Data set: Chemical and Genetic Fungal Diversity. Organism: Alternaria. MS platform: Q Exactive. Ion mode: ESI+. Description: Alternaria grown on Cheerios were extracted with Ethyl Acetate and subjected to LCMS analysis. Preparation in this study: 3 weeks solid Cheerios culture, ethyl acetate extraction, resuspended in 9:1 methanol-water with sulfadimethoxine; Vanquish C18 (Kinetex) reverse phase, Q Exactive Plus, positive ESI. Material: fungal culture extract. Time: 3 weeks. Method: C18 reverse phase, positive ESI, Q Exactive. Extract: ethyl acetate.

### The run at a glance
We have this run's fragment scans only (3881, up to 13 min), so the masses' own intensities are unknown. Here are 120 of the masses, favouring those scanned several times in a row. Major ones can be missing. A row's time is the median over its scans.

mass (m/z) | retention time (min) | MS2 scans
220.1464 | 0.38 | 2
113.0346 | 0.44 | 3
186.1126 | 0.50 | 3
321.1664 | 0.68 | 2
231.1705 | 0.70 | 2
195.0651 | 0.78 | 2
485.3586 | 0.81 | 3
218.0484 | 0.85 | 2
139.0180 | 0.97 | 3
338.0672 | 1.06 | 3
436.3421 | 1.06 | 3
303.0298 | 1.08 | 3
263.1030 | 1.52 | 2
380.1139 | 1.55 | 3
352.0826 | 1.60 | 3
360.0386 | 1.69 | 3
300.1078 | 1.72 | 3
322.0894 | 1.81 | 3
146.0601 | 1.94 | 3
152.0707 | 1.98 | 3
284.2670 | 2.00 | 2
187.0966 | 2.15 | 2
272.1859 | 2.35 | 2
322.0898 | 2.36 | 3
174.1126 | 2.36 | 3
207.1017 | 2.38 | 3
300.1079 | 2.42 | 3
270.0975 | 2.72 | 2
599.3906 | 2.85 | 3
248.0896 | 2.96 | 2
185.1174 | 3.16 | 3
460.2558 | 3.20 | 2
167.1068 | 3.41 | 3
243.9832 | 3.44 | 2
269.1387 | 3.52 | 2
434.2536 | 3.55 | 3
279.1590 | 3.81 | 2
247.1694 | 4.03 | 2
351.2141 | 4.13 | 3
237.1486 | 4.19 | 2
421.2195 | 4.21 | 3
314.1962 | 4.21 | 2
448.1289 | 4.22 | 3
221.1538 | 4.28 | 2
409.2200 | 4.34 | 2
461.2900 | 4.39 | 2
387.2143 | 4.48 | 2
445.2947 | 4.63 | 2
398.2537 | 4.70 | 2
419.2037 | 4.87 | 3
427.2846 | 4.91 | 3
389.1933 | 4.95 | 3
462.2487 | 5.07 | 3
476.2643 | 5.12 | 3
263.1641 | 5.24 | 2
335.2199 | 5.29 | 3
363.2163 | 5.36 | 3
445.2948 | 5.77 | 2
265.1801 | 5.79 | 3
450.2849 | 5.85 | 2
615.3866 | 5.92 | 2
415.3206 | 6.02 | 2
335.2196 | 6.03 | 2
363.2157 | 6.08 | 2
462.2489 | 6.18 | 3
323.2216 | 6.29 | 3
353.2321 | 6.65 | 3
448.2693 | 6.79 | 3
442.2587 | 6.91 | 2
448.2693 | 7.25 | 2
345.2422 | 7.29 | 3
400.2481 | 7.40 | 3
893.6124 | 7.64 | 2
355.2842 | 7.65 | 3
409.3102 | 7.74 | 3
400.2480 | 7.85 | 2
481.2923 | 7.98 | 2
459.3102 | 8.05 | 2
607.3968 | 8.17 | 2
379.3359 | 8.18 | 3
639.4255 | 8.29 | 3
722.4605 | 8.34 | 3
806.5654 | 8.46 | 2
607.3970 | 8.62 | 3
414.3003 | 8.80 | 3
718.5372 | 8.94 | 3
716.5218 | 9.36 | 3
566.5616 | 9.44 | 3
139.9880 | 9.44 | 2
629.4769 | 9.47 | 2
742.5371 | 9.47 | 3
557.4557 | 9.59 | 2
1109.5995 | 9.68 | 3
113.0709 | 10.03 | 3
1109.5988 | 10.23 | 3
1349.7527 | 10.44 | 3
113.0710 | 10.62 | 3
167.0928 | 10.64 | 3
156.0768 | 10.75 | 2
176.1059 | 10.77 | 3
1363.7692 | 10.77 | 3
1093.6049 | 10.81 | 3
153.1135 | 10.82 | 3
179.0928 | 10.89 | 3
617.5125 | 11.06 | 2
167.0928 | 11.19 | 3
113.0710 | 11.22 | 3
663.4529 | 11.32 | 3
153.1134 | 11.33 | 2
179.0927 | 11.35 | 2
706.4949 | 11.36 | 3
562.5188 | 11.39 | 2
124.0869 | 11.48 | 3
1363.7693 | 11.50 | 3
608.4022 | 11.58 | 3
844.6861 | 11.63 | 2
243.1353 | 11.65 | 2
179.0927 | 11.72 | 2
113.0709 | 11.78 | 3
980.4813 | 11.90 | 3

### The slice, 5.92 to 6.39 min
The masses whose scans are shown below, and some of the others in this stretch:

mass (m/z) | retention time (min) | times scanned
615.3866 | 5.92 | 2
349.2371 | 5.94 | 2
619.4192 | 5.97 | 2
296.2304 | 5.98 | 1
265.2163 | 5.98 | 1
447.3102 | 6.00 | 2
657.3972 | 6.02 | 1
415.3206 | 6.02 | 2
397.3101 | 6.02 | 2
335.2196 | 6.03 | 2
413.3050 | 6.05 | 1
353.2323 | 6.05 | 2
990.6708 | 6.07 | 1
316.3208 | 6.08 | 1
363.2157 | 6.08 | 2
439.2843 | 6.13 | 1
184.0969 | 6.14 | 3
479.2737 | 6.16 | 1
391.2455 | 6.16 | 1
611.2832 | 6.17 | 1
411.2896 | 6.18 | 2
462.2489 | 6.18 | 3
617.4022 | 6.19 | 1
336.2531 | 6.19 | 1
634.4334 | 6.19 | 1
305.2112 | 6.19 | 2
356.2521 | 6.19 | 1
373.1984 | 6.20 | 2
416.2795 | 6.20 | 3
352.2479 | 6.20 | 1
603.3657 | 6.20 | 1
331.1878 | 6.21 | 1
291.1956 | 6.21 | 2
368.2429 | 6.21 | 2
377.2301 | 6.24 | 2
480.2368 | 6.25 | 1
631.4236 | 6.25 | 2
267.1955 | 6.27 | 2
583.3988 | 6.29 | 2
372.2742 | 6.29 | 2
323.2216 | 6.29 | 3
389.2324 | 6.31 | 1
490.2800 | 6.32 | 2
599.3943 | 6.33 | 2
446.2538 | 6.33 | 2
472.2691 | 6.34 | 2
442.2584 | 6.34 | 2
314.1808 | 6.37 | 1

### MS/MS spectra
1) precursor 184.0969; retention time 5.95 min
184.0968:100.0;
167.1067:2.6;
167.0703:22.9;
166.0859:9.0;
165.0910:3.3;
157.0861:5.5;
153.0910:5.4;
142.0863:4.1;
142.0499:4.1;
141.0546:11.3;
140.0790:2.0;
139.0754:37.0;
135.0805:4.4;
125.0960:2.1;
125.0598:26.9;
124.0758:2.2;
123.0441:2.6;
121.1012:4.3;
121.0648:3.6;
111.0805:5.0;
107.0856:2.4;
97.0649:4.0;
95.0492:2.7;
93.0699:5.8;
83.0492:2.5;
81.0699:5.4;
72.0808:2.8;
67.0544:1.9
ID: Ion C9H14NO3+, likely [M+H]+ of C9H13NO3; structure open.
Fragment ions:
- 184.0968 = C9H14NO3+ precursor
- 167.0703 = C9H11O3+ loss of NH3
- 166.0859 = C9H12NO2+ loss of H2O
- 157.0861 = C8H13O3+ loss of HCN
- 142.0863 = C7H12NO2+ loss of C2H2O
- 142.0499 = C6H8NO3+ loss of C3H6
- 141.0546 = C7H9O3+ loss of C2H5N
- 139.0754 = C8H11O2+ loss of CH3NO
- 125.0960 = C8H13O+ loss of CHNO2
- 125.0598 = C7H9O2+ loss of C2H5NO
- 124.0758 = C7H10NO+ loss of C2H4O2
- 123.0441 = C7H7O2+ loss of C2H7NO
- 121.0648 = C8H9O+ loss of CH5NO2
- 111.0805 = C7H11O+ loss of C2H3NO2
- 107.0856 = C8H11+ loss of CH3NO3
- 97.0649 = C6H9O+ loss of C3H5NO2
- 95.0492 = C6H7O+ loss of C3H7NO2
- 93.0699 = C7H9+ loss of C2H5NO3
- 83.0492 = C5H7O+ loss of C4H7NO2
- 81.0699 = C6H9+ loss of C3H5NO3
- 72.0808 = C4H10N+ loss of C5H4O3
- 67.0544 = C5H7+ loss of C4H7NO3
Structure candidates for C9H13NO3 [M+H]+, most likely first:
- 3-Aipta, CC(=O)C1=C(O)C(C(C)C)NC1=O (20%)
- other (80%)

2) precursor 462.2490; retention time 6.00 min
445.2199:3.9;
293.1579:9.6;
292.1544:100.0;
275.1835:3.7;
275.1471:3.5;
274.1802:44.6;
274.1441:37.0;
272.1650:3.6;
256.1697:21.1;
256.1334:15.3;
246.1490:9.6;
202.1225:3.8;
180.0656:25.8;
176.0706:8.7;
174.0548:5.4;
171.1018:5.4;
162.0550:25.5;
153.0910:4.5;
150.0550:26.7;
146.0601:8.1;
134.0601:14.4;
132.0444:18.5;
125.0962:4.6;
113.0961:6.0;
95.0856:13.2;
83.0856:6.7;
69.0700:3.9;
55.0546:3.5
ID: Best ion formula, uncertain: C25H36NO7+. This scan alone may not settle the call.
Fragment ions:
- 292.1544 = C16H22NO4+ loss of C9H14O3
- 274.1802 = C17H24NO2+ loss of C8H12O5
- 274.1441 = C16H20NO3+ loss of C9H16O4
- 256.1697 = C17H22NO+
- 256.1334 = C16H18NO2+
- 246.1490 = C15H20NO2+
- 180.0656 = C9H10NO3+
- 176.0706 = C10H10NO2+
- 174.0548 = C10H8NO2+
- 171.1018 = C9H15O3+
- 162.0550 = C9H8NO2+
- 153.0910 = C9H13O2+
- 150.0550 = C8H8NO2+
- 146.0601 = C9H8NO+
- 134.0601 = C8H8NO+
- 132.0444 = C8H6NO+
- 125.0962 = C8H13O+
- 113.0961 = C7H13O+
- 95.0856 = C7H11+
- 83.0856 = C6H11+
Structure candidates for C25H35NO7 [M+H]+, most likely first:
- COC1CC23OCOC24C(OC(C)=O)C2C5(C)C=NC4C2(C(OC)CC5)C2CC1C(OC)C23 (12%)
- other (88%)

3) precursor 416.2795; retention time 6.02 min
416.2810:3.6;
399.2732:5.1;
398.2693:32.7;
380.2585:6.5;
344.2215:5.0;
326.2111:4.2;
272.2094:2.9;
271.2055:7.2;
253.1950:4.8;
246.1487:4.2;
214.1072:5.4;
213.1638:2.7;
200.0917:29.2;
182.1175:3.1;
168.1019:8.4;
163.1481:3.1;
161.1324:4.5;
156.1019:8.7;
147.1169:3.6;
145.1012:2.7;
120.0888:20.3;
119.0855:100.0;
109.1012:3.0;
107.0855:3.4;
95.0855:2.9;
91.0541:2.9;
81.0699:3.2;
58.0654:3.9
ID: Ion C25H38NO4+, likely [M+H]+ of C25H37NO4; structure open.
Fragment ions:
- 416.2810 = C25H38NO4+ precursor
- 398.2693 = C25H36NO3+ loss of H2O
- 380.2585 = C25H34NO2+ loss of 2 H2O
- 344.2215 = C21H30NO3+ loss of C4H8O
- 326.2111 = C21H28NO2+ loss of C4H10O2
- 271.2055 = C19H27O+ loss of C6H11NO3
- 253.1950 = C19H25+ loss of C6H13NO4
- 246.1487 = C15H20NO2+ loss of C10H18O2
- 214.1072 = C10H16NO4+
- 200.0917 = C9H14NO4+
- 168.1019 = C9H14NO2+
- 161.1324 = C12H17+
- 156.1019 = C8H14NO2+
- 119.0855 = C9H11+
Structure candidates for C25H37NO4 [M+H]+, most likely first:
- CC1CC(C)C2C(C=CC(C3(C)OC3C)C2C(=O)C2=C(O)C(C(C)C)N(C)C2=O)C1 (22%)
- other (78%)

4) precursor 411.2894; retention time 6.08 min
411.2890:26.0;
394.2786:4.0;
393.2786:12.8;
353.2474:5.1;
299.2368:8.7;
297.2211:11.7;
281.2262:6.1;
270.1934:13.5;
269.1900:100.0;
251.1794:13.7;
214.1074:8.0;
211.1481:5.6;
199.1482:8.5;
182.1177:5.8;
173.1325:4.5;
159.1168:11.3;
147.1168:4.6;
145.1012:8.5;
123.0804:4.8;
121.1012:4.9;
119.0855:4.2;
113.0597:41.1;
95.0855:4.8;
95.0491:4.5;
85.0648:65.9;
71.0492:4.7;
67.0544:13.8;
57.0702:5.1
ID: Ion formula C27H39O3+; adduct and structure open.
Fragment ions:
- 411.2890 = C27H39O3+ precursor
- 393.2786 = C27H37O2+ loss of H2O
- 353.2474 = C24H33O2+ loss of C3H6O
- 299.2368 = C21H31O+ loss of C6H8O2
- 297.2211 = C21H29O+ loss of C6H10O2
- 281.2262 = C21H29+ loss of C6H10O3
- 269.1900 = C19H25O+ loss of C8H14O2
- 251.1794 = C19H23+ loss of C8H16O3
- 211.1481 = C16H19+
- 199.1482 = C15H19+
- 173.1325 = C13H17+
- 159.1168 = C12H15+
- 147.1168 = C11H15+
- 145.1012 = C11H13+
- 123.0804 = C8H11O+
- 119.0855 = C9H11+
- 113.0597 = C6H9O2+
- 95.0855 = C7H11+
- 95.0491 = C6H7O+
- 85.0648 = C5H9O+
- 71.0492 = C4H7O+
- 67.0544 = C5H7+
- 57.0702 = C4H9+

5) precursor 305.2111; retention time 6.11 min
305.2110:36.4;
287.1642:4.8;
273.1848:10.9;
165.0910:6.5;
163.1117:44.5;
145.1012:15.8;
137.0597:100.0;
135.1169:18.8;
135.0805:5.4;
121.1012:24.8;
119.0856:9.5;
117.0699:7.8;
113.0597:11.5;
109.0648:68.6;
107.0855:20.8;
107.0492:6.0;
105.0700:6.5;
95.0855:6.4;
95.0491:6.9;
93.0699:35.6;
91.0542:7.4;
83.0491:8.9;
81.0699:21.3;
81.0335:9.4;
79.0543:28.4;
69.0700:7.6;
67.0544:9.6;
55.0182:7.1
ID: Ion formula C19H29O3+; adduct and structure open.
Fragment ions:
- 305.2110 = C19H29O3+ precursor
- 273.1848 = C18H25O2+ loss of CH4O
- 165.0910 = C10H13O2+ loss of C9H16O
- 163.1117 = C11H15O+ loss of C8H14O2
- 145.1012 = C11H13+ loss of C8H16O3
- 137.0597 = C8H9O2+ loss of C11H20O
- 135.1169 = C10H15+ loss of C9H14O3
- 135.0805 = C9H11O+ loss of C10H18O2
- 119.0856 = C9H11+ loss of C10H18O3
- 117.0699 = C9H9+ loss of C10H20O3
- 113.0597 = C6H9O2+ loss of C13H20O
- 109.0648 = C7H9O+ loss of C12H20O2
- 107.0855 = C8H11+ loss of C11H18O3
- 107.0492 = C7H7O+ loss of C12H22O2
- 105.0700 = C8H9+
- 95.0855 = C7H11+
- 95.0491 = C6H7O+
- 93.0699 = C7H9+
- 91.0542 = C7H7+
- 83.0491 = C5H7O+
- 81.0699 = C6H9+
- 81.0335 = C5H5O+
- 79.0543 = C6H7+
- 69.0700 = C5H9+
- 67.0544 = C5H7+
- 55.0182 = C3H3O+

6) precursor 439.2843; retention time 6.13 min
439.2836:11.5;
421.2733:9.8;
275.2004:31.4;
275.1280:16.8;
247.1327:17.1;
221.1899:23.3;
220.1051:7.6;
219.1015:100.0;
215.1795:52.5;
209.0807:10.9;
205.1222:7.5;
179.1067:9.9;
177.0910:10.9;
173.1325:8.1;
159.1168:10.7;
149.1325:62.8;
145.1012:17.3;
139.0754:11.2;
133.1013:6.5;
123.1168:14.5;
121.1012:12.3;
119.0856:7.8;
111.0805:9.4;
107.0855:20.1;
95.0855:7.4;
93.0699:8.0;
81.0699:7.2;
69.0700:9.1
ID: Ion formula C28H39O4+; adduct and structure open.
Fragment ions:
- 439.2836 = C28H39O4+ precursor
- 421.2733 = C28H37O3+ loss of H2O
- 275.2004 = C18H27O2+ loss of C10H12O2
- 275.1280 = C16H19O4+ loss of C12H20
- 247.1327 = C15H19O3+ loss of C13H20O
- 221.1899 = C15H25O+
- 219.1015 = C13H15O3+
- 215.1795 = C16H23+
- 209.0807 = C11H13O4+
- 205.1222 = C13H17O2+
- 179.1067 = C11H15O2+
- 177.0910 = C11H13O2+
- 173.1325 = C13H17+
- 159.1168 = C12H15+
- 149.1325 = C11H17+
- 145.1012 = C11H13+
- 139.0754 = C8H11O2+
- 123.1168 = C9H15+
- 119.0856 = C9H11+
- 111.0805 = C7H11O+
- 107.0855 = C8H11+
- 95.0855 = C7H11+
- 93.0699 = C7H9+
- 81.0699 = C6H9+
- 69.0700 = C5H9+

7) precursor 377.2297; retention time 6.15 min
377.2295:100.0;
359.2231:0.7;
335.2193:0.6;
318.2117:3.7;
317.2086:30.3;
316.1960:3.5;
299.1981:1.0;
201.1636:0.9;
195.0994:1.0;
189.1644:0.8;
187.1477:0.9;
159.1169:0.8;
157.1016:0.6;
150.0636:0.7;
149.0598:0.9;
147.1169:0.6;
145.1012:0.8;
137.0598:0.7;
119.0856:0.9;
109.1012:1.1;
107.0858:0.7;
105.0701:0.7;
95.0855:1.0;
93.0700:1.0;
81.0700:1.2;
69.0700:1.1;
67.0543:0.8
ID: Ion C20H34NaO5+, likely [M+Na]+ of C20H34O5; structure open.
Fragment ions:
- 377.2295 = C20H34NaO5+ precursor
- 317.2086 = C18H30NaO3+ loss of C2H4O2

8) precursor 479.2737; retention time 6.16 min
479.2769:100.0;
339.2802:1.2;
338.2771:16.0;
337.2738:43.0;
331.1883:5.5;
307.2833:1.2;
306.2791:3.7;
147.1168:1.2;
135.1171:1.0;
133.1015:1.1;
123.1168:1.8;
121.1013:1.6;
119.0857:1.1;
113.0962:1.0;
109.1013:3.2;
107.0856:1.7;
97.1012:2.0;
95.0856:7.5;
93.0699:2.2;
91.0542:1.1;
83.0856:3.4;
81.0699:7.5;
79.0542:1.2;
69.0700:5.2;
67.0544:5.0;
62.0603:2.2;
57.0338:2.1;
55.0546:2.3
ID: Low-mass fragments fit 109.1013 C8H13+, 95.0856 C7H11+, 93.0699 C7H9+, 83.0856 C6H11+, 81.0699 C6H9+, 69.0700 C5H9+, 67.0544 C5H7+, 62.0603 C2H8NO+, 55.0546 C4H7+. Formula: undetermined. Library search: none.

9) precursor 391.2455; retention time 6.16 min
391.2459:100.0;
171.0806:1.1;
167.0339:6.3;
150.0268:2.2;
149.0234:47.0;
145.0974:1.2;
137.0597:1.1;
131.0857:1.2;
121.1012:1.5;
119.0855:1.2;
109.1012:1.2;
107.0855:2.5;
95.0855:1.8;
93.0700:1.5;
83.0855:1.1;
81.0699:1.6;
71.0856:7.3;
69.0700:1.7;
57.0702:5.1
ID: Ion C21H36NaO5+, likely [M+Na]+ of C21H36O5; structure open. This scan alone may not settle the call.
Fragment ions:
- 391.2459 = C21H36NaO5+ precursor
- 167.0339 = C8H7O4+
- 149.0234 = C8H5O3+
- 107.0855 = C8H11+
- 71.0856 = C5H11+
- 57.0702 = C4H9+

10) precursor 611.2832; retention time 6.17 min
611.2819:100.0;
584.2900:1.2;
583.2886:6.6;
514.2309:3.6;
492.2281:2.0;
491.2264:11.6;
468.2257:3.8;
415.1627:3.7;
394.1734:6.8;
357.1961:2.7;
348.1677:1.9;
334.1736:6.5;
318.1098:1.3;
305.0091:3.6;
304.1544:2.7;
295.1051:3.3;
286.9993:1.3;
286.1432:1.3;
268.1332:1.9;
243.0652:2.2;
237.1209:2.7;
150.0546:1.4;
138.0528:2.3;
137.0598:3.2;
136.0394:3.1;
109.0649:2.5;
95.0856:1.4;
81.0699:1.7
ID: Best ion formula, uncertain: C33H40N4NaO6+.
Fragment ions:
- 611.2819 = C33H40N4NaO6+ precursor
- 583.2886 = C32H40N4NaO5+ loss of CO
- 514.2309 = C28H33N3NaO5+ loss of C5H7NO
- 491.2264 = C25H32N4NaO5+ loss of C8H8O
- 468.2257 = C27H31N3NaO3+ loss of C6H9NO3
- 394.1734 = C20H25N3NaO4+
- 357.1961 = C24H25N2O+
- 348.1677 = C19H23N3NaO2+
- 334.1736 = C15H25N3NaO4+
- 318.1098 = C18H17NNaO3+
- 304.1544 = C17H22NO4+
- 295.1051 = C15H16N2NaO3+
- 286.1432 = C17H20NO3+
- 268.1332 = C17H18NO2+
- 237.1209 = C10H18N2NaO3+
- 150.0546 = C8H8NO2+
- 138.0528 = C5H9NNaO2+
- 137.0598 = C8H9O2+
- 136.0394 = C7H6NO2+
- 109.0649 = C7H9O+
- 95.0856 = C7H11+
- 81.0699 = C6H9+
Structure candidates for C33H40N4O6 [M+Na]+, most likely first:
- CC(C)C1NC(=O)C2CCCN2C(=O)C(Cc2ccccc2)NC(=O)C(Cc2ccccc2)OC(=O)C2CCCN2C1=O (in silico) (13%)
- other (87%)

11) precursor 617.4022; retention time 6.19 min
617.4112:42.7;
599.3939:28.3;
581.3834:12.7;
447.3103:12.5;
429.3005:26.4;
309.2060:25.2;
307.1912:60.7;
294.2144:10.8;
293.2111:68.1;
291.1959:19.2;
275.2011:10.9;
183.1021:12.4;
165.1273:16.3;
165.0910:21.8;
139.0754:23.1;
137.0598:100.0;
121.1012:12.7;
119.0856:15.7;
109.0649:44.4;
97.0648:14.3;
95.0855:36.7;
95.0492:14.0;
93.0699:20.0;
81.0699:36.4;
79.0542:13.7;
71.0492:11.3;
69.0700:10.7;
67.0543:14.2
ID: Best ion formula, uncertain: C36H57O8+. This ion alone may not settle the call.
Fragment ions:
- 617.4112 = C36H57O8+ precursor
- 599.3939 = C36H55O7+ loss of H2O
- 581.3834 = C36H53O6+ loss of 2 H2O
- 447.3103 = C27H43O5+ loss of C9H14O3
- 429.3005 = C27H41O4+ loss of C9H16O4
- 309.2060 = C18H29O4+
- 307.1912 = C18H27O4+
- 293.2111 = C18H29O3+
- 291.1959 = C18H27O3+
- 275.2011 = C18H27O2+
- 183.1021 = C10H15O3+
- 165.1273 = C11H17O+
- 165.0910 = C10H13O2+
- 139.0754 = C8H11O2+
- 137.0598 = C8H9O2+
- 119.0856 = C9H11+
- 109.0649 = C7H9O+
- 97.0648 = C6H9O+
- 95.0855 = C7H11+
- 95.0492 = C6H7O+
- 93.0699 = C7H9+
- 81.0699 = C6H9+
- 79.0542 = C6H7+
- 71.0492 = C4H7O+
- 69.0700 = C5H9+
- 67.0543 = C5H7+

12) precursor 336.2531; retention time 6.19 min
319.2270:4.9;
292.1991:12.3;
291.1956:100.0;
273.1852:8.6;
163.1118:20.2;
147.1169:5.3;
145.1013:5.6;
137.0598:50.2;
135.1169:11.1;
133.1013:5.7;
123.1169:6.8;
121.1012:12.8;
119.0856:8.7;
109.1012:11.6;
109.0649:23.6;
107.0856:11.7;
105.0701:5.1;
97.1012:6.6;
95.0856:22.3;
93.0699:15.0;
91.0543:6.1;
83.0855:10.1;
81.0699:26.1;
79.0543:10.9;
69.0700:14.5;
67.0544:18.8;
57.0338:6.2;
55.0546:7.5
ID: Ion formula C20H34NO3+; adduct and structure open.
Fragment ions:
- 319.2270 = C20H31O3+ loss of NH3
- 291.1956 = C18H27O3+ loss of C2H7N
- 273.1852 = C18H25O2+
- 163.1118 = C11H15O+ loss of C9H19NO2
- 147.1169 = C11H15+ loss of C9H19NO3
- 145.1013 = C11H13+ loss of C9H21NO3
- 137.0598 = C8H9O2+ loss of C12H25NO
- 135.1169 = C10H15+
- 123.1169 = C9H15+
- 119.0856 = C9H11+
- 109.1012 = C8H13+
- 109.0649 = C7H9O+
- 107.0856 = C8H11+
- 105.0701 = C8H9+
- 97.1012 = C7H13+
- 95.0856 = C7H11+
- 93.0699 = C7H9+
- 91.0543 = C7H7+
- 83.0855 = C6H11+
- 81.0699 = C6H9+
- 79.0543 = C6H7+
- 69.0700 = C5H9+
- 67.0544 = C5H7+
- 57.0338 = C3H5O+
- 55.0546 = C4H7+

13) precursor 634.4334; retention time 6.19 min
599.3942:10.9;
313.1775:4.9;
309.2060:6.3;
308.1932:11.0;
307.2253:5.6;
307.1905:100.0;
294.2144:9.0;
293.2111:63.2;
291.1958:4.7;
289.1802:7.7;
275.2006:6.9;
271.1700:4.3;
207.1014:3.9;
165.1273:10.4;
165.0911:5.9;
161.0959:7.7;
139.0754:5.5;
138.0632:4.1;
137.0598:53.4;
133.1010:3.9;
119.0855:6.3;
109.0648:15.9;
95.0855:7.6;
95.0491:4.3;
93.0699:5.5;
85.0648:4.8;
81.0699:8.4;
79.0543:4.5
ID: Ion C36H60NO8+, likely [M+NH4]+ of C36H56O8; structure open.
Fragment ions:
- 599.3942 = C36H55O7+ loss of H2O + NH3
- 309.2060 = C18H29O4+
- 307.1905 = C18H27O4+
- 293.2111 = C18H29O3+
- 291.1958 = C18H27O3+
- 289.1802 = C18H25O3+
- 275.2006 = C18H27O2+
- 271.1700 = C18H23O2+
- 165.1273 = C11H17O+
- 165.0911 = C10H13O2+
- 161.0959 = C11H13O+
- 139.0754 = C8H11O2+
- 137.0598 = C8H9O2+
- 119.0855 = C9H11+
- 109.0648 = C7H9O+
- 95.0855 = C7H11+
- 95.0491 = C6H7O+
- 93.0699 = C7H9+
- 85.0648 = C5H9O+
- 81.0699 = C6H9+
- 79.0543 = C6H7+

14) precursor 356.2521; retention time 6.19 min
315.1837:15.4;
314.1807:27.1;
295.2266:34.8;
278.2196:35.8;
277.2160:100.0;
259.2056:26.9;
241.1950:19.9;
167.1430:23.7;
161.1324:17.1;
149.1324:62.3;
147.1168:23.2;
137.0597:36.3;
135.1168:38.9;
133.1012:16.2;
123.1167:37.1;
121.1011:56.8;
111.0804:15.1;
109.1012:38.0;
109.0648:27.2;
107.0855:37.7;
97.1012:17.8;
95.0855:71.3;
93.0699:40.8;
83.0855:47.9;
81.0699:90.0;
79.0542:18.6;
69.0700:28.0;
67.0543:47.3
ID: Low-mass fragments fit 149.1324 C11H17+, 147.1168 C11H15+, 135.1168 C10H15+, 123.1167 C9H15+, 111.0804 C7H11O+, 109.1012 C8H13+, 109.0648 C7H9O+, 107.0855 C8H11+, 97.1012 C7H13+, 95.0855 C7H11+, 93.0699 C7H9+, 83.0855 C6H11+, 81.0699 C6H9+, 79.0542 C6H7+, 69.0700 C5H9+, 67.0543 C5H7+. Formula: undetermined. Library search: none.

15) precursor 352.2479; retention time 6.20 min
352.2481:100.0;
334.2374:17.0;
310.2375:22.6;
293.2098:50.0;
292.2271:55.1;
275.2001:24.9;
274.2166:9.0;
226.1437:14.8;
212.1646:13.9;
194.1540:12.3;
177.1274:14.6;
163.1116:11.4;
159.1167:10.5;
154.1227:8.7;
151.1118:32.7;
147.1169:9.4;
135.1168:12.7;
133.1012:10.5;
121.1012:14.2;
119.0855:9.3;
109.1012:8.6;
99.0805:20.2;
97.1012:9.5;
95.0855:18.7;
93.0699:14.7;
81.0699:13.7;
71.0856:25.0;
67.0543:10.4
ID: Ion formula C20H34NO4+; adduct and structure open.
Fragment ions:
- 352.2481 = C20H34NO4+ precursor
- 334.2374 = C20H32NO3+ loss of H2O
- 310.2375 = C18H32NO3+ loss of C2H2O
- 292.2271 = C18H30NO2+ loss of C2H4O2
- 275.2001 = C18H27O2+ loss of C2H7NO2
- 274.2166 = C18H28NO+ loss of C2H6O3
- 226.1437 = C12H20NO3+ loss of C8H14O
- 212.1646 = C12H22NO2+ loss of C8H12O2
- 194.1540 = C12H20NO+ loss of C8H14O3
- 177.1274 = C12H17O+ loss of C8H17NO3
- 163.1116 = C11H15O+ loss of C9H19NO3
- 159.1167 = C12H15+ loss of C8H19NO4
- 154.1227 = C9H16NO+ loss of C11H18O3
- 151.1118 = C10H15O+
- 147.1169 = C11H15+
- 135.1168 = C10H15+
- 119.0855 = C9H11+
- 109.1012 = C8H13+
- 99.0805 = C6H11O+
- 97.1012 = C7H13+
- 95.0855 = C7H11+
- 93.0699 = C7H9+
- 81.0699 = C6H9+
- 71.0856 = C5H11+
- 67.0543 = C5H7+

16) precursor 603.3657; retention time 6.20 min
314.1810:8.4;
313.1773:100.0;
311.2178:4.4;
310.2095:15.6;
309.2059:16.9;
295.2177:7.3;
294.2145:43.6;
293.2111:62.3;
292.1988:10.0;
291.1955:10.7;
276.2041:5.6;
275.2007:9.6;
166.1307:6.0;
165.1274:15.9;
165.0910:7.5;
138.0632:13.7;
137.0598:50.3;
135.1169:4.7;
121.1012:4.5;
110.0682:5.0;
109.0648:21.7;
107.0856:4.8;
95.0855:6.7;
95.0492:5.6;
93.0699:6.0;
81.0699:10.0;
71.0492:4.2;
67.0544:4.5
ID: Ion formula C36H52NaO6+; adduct and structure open. This scan alone may not settle the call.
Fragment ions:
- 313.1773 = C18H26NaO3+
- 309.2059 = C18H29O4+
- 293.2111 = C18H29O3+
- 291.1955 = C18H27O3+
- 275.2007 = C18H27O2+
- 165.1274 = C11H17O+
- 165.0910 = C10H13O2+
- 137.0598 = C8H9O2+
- 135.1169 = C10H15+
- 109.0648 = C7H9O+
- 107.0856 = C8H11+
- 95.0855 = C7H11+
- 95.0492 = C6H7O+
- 93.0699 = C7H9+
- 81.0699 = C6H9+
- 71.0492 = C4H7O+
- 67.0544 = C5H7+

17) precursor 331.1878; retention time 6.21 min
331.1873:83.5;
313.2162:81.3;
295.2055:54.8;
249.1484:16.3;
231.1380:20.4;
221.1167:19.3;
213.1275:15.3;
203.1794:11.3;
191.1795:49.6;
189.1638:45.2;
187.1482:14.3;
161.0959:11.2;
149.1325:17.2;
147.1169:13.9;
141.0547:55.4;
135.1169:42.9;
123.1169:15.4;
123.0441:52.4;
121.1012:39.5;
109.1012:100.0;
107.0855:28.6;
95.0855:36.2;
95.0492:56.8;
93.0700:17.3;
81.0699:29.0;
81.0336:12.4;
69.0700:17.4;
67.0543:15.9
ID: Best ion formula, uncertain: C18H28NaO4+. This scan alone may not settle the call.
Fragment ions:
- 331.1873 = C18H28NaO4+ precursor
- 249.1484 = C15H21O3+ loss of C3H7NaO
- 231.1380 = C15H19O2+
- 221.1167 = C13H17O3+ loss of C5H11NaO
- 213.1275 = C15H17O+
- 203.1794 = C15H23+ loss of C3H5NaO4
- 191.1795 = C14H23+ loss of C4H5NaO4
- 189.1638 = C14H21+ loss of C4H7NaO4
- 187.1482 = C14H19+ loss of C4H9NaO4
- 161.0959 = C11H13O+ loss of C7H15NaO3
- 149.1325 = C11H17+ loss of C7H11NaO4
- 147.1169 = C11H15+ loss of C7H13NaO4
- 141.0547 = C7H9O3+ loss of C11H19NaO
- 135.1169 = C10H15+ loss of C8H13NaO4
- 123.1169 = C9H15+
- 123.0441 = C7H7O2+
- 109.1012 = C8H13+
- 107.0855 = C8H11+
- 95.0855 = C7H11+
- 95.0492 = C6H7O+
- 93.0700 = C7H9+
- 81.0699 = C6H9+
- 81.0336 = C5H5O+
- 69.0700 = C5H9+
- 67.0543 = C5H7+
Structure candidates for C18H28O4 [M+Na]+, most likely first:
- 5-O-Methylembelin, CCCCCCCCCCCC1=C(O)C(=O)C=C(OC)C1=O (18%)
- 2-(2-heptoxyethoxy)ethyl benzoate, CCCCCCCOCCOCCOC(=O)c1ccccc1 (4%)
- other (78%)

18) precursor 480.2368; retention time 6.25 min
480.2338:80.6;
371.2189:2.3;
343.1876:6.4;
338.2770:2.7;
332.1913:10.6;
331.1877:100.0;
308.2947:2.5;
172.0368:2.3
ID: Tentative formulas, best first: C21H39NO9P+ 0.12. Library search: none.

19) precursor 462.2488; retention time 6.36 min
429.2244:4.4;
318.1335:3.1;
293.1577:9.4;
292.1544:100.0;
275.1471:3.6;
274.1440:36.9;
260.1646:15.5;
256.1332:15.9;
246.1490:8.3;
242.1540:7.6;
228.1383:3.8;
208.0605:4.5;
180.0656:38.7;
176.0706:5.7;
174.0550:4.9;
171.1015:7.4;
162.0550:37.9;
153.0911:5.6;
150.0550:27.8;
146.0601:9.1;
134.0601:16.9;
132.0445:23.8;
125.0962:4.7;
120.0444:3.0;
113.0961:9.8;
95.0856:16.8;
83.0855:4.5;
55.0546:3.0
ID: Tentative formulas, best first: C25H36NO7+ 0.83. Under C25H36NO7+: peaks explained: 292.1544 C16H22NO4+, 274.1440 C16H20NO3+, 260.1646 C16H22NO2+, 256.1332 C16H18NO2+, 246.1490 C15H20NO2+, 242.1540 C16H20NO+, 208.0605 C10H10NO4+, 180.0656 C9H10NO3+, 176.0706 C10H10NO2+, 174.0550 C10H8NO2+, 171.1015 C9H15O3+, 162.0550 C9H8NO2+, 153.0911 C9H13O2+, 150.0550 C8H8NO2+, 125.0962 C8H13O+, 113.0961 C7H13O+, 95.0856 C7H11+, 83.0855 C6H11+. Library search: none.

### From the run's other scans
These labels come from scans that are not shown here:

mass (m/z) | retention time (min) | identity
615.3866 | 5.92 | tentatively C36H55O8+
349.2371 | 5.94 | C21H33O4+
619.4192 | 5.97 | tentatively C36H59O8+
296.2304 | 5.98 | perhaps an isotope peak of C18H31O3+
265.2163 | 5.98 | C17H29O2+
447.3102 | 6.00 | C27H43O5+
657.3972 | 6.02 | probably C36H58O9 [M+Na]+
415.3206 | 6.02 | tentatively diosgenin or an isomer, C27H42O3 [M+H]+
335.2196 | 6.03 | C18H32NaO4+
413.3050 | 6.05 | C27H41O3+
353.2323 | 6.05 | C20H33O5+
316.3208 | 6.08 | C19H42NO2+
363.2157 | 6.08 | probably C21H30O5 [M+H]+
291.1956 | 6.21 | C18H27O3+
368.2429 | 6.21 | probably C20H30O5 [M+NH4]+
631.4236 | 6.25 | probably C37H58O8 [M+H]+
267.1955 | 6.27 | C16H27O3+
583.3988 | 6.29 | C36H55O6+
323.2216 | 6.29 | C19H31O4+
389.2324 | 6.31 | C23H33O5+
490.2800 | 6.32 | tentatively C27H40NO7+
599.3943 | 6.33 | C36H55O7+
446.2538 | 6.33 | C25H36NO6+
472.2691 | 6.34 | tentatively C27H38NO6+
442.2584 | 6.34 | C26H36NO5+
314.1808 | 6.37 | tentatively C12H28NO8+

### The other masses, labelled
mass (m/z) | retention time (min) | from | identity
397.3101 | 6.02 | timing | probably [M+H-H2O]+ of the molecule that gives 415.3206 (tentatively diosgenin or an isomer)
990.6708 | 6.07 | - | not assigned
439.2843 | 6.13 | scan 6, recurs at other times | C28H39O4+ (perhaps background, or a peak's tail)
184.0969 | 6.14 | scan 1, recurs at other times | probably C9H13NO3 [M+H]+ (perhaps background, or a peak's tail)
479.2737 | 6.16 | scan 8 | not assigned
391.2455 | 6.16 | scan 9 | probably C21H36O5 [M+Na]+
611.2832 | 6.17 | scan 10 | tentatively C33H40N4NaO6+
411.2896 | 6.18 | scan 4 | C27H39O3+
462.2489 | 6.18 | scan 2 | tentatively C25H36NO7+
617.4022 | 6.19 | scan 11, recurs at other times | tentatively C36H57O8+ (perhaps background, or a peak's tail)
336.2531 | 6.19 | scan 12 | C20H34NO3+
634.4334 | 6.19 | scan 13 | probably C36H56O8 [M+NH4]+
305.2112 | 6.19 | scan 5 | C19H29O3+
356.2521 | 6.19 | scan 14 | not assigned
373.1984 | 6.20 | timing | probably [M+Na]+ of the molecule that gives 368.2429 (C20H30O5)
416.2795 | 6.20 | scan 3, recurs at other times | probably C25H37NO4 [M+H]+ (perhaps background, or a peak's tail)
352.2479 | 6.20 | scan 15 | C20H34NO4+
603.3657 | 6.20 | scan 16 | probably C36H52NaO6+
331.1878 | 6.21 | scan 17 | tentatively C18H28NaO4+
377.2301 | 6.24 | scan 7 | probably C20H34O5 [M+Na]+
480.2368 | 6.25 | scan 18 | not assigned
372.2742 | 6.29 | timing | probably [M+NH4]+ of the molecule that gives 377.2301 (C20H34O5)

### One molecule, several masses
- At 6.02 min, 2 masses probably come from one molecule, tentatively diosgenin or an isomer (C27H42O3): 415.3206 [M+H]+ and 397.3101 [M+H-H2O]+.
- At 6.21 min, 2 masses probably come from one molecule, C20H30O5: 368.2429 [M+NH4]+ and 373.1984 [M+Na]+.
- At 6.24 min, 2 masses probably come from one molecule, C20H34O5: 377.2301 [M+Na]+ and 372.2742 [M+NH4]+.